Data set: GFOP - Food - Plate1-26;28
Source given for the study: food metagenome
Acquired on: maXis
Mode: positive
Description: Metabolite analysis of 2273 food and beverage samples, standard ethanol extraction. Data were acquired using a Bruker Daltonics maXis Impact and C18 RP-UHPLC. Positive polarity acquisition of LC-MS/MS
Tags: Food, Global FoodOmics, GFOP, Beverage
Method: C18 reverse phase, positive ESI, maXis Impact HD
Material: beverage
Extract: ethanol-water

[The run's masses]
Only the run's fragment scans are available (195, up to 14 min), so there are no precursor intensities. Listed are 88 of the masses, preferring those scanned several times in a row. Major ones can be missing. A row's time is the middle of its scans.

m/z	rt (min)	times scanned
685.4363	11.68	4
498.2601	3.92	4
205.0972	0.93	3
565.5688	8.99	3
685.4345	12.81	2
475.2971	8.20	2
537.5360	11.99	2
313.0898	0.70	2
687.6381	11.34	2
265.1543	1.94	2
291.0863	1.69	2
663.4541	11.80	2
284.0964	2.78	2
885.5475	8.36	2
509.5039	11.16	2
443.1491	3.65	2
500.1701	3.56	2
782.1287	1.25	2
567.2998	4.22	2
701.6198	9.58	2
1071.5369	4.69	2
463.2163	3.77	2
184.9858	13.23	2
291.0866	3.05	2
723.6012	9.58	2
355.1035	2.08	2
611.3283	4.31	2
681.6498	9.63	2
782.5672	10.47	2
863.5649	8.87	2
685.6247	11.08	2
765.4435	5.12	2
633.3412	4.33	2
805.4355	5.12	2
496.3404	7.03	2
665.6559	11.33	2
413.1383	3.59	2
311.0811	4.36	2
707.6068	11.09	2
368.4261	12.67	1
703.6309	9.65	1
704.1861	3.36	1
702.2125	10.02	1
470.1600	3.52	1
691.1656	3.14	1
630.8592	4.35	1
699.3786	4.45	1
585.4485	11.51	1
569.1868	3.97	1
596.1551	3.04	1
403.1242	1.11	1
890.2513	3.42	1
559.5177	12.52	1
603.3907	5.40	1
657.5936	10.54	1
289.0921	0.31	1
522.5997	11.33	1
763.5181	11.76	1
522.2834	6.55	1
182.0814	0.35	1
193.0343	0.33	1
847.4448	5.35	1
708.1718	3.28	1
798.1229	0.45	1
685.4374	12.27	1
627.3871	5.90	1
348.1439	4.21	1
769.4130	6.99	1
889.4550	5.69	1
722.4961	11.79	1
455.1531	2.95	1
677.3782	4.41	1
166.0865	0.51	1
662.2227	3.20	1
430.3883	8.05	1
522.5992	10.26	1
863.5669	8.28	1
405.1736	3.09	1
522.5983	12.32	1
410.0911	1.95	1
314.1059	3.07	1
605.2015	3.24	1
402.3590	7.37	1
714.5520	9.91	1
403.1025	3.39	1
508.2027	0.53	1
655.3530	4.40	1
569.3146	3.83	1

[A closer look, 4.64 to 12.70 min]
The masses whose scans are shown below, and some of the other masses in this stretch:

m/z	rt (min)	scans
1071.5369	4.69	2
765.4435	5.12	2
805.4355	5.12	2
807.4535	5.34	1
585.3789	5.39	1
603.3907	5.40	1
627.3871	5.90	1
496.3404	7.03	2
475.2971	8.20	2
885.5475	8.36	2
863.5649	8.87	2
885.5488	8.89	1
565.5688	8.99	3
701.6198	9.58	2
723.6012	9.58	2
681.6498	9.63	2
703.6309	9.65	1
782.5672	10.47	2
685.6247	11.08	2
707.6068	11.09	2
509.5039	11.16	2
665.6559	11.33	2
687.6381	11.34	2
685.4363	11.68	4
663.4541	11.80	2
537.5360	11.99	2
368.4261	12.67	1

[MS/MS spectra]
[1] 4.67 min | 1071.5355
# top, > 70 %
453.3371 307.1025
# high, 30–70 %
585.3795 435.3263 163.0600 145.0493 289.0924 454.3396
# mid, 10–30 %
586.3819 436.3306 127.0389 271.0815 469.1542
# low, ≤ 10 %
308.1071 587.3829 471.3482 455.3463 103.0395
Best ion formula, uncertain: C53H83O22+. Confidence 0.87.
Annotated peaks:
m/z 103.0395 C4H7O3+
m/z 127.0389 C6H7O3+
m/z 145.0493 C6H9O4+
m/z 163.0600 C6H11O5+
m/z 271.0815 C12H15O7+
m/z 289.0924 C12H17O8+
m/z 307.1025 C12H19O9+
m/z 435.3263 C30H43O2+
m/z 453.3371 C30H45O3+
m/z 471.3482 C30H47O4+

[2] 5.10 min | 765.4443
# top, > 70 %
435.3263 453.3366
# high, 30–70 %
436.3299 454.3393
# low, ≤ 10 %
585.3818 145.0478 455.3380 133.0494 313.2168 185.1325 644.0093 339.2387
Composition C41H65O13+; not identified further. Confidence 0.99.
Annotated peaks:
m/z 133.0494 C5H9O4+
m/z 185.1325 C14H17+
m/z 313.2168 C21H29O2+
m/z 339.2387 C16H35O7+
m/z 435.3263 C30H43O2+
m/z 453.3366 C30H45O3+
m/z 455.3380 C26H47O6+
m/z 585.3818 C35H53O7+

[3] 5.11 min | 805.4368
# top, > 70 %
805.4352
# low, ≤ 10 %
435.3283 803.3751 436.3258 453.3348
Best ion formula, uncertain: C43H65O14+.

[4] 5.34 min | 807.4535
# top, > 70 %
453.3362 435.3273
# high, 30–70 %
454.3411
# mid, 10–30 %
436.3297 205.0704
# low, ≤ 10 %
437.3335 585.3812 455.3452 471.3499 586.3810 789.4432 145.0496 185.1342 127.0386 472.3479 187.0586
Best ion formula, uncertain: C43H67O14+. Confidence 0.50.
Annotated peaks:
m/z 127.0386 C6H7O3+
m/z 145.0496 C6H9O4+
m/z 205.0704 C8H13O6+
m/z 435.3273 C30H43O2+
m/z 453.3362 C30H45O3+
m/z 471.3499 C30H47O4+
m/z 585.3812 C35H53O7+
m/z 789.4432 C43H65O13+ (loss of H2O)

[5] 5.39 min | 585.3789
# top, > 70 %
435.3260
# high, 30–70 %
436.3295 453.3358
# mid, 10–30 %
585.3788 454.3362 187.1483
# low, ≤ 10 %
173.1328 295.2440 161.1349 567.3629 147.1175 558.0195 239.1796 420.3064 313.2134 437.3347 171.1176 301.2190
Composition C35H53O7+; not identified further. Confidence 0.95.
Annotated peaks:
m/z 147.1175 C11H15+
m/z 171.1176 C13H15+
m/z 173.1328 C13H17+
m/z 187.1483 C14H19+
m/z 239.1796 C18H23+
m/z 295.2440 C22H31+
m/z 435.3260 C30H43O2+
m/z 453.3358 C30H45O3+
m/z 585.3788 C35H53O7+ (precursor)

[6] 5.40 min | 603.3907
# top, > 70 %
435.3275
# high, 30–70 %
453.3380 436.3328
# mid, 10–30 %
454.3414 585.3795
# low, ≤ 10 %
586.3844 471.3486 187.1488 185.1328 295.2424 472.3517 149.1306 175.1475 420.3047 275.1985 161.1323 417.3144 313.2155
Composition C35H55O8+; not identified further. Confidence 0.95.
Annotated peaks:
m/z 161.1323 C12H17+
m/z 185.1328 C14H17+
m/z 187.1488 C14H19+
m/z 295.2424 C22H31+
m/z 435.3275 C30H43O2+
m/z 453.3380 C30H45O3+
m/z 471.3486 C30H47O4+
m/z 585.3795 C35H53O7+ (loss of H2O)

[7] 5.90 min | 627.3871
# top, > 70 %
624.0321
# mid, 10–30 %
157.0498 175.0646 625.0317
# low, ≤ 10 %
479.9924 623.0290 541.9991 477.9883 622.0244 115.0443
Best ion formula, uncertain: C31H52N6NaO6+. Another ion of the same compound would help confirm this. Some main peaks are unassigned, so the spectrum may be mixed.

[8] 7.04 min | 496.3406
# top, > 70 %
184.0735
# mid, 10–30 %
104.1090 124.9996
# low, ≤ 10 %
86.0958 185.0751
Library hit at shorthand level: LPC 16:0 | C24H50NO7P | [M+H]+. (lysophosphatidylcholine).
Annotated peaks:
m/z 86.0958 C5H12N+
m/z 124.9996 C2H6O4P+
m/z 184.0735 C5H15NO4P+

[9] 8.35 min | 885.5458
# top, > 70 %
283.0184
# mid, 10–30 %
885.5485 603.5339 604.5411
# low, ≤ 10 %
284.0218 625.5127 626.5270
Composition C45H83NaO13P+; not identified further.

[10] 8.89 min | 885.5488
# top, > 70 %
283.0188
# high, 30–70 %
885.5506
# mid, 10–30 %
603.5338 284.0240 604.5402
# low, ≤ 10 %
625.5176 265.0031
Likely formula C45H83O13P ([M+Na]+, ion C45H83NaO13P+). Confidence 0.96. Likely class: Glycerophospholipids.
Annotated peaks:
m/z 283.0188 C6H13NaO9P+
m/z 603.5338 C37H72NaO4+
m/z 885.5506 C45H83NaO13P+ (precursor)

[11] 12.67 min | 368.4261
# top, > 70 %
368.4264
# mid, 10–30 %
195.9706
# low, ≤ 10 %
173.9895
Best ion formula, uncertain: C25H54N+. This scan alone may not settle the call.

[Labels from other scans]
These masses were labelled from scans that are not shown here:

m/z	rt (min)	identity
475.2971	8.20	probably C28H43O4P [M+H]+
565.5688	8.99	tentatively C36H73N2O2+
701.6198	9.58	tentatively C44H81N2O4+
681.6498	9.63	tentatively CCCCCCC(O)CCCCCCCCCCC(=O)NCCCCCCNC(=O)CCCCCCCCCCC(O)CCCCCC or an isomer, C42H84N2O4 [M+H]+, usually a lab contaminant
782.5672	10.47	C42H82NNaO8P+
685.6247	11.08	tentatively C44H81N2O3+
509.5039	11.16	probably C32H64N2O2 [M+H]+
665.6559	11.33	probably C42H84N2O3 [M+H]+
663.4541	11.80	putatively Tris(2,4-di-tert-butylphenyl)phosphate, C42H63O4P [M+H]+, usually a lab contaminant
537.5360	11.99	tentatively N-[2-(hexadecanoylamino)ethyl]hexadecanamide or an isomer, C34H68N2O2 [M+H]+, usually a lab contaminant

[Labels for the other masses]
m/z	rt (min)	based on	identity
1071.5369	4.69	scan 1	tentatively C53H83O22+
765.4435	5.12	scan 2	C41H65O13+
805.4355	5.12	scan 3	tentatively C43H65O14+
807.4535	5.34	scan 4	tentatively C43H67O14+
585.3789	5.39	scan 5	C35H53O7+
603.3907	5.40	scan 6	C35H55O8+
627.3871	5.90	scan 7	tentatively C31H52N6NaO6+ (the spectrum may be mixed)
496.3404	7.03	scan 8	putatively LPC 16:0, C24H50NO7P [M+H]+
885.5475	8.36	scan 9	probably C45H83NaO13P+
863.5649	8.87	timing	probably [M+H]+ of the molecule that gives 885.5488 (C45H83O13P)
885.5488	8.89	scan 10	probably C45H83O13P [M+Na]+
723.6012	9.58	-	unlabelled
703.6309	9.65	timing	probably [M+Na]+ of the molecule that gives 681.6498 (C42H84N2O4), usually a lab contaminant
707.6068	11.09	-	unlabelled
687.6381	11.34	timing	probably [M+Na]+ of the molecule that gives 665.6559 (C42H84N2O3)
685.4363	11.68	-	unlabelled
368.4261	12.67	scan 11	tentatively C25H54N+

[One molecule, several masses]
- At 8.89 min, 2 masses probably come from one molecule, C45H83O13P: 885.5488 [M+Na]+ and 863.5649 [M+H]+.
- At 9.63 min, 2 masses probably come from one molecule, tentatively CCCCCCC(O)CCCCCCCCCCC(=O)NCCCCCCNC(=O)CCCCCCCCCCC(O)CCCCCC or an isomer (C42H84N2O4), usually a lab contaminant: 681.6498 [M+H]+ and 703.6309 [M+Na]+.
- At 11.33 min, 2 masses probably come from one molecule, C42H84N2O3: 665.6559 [M+H]+ and 687.6381 [M+Na]+.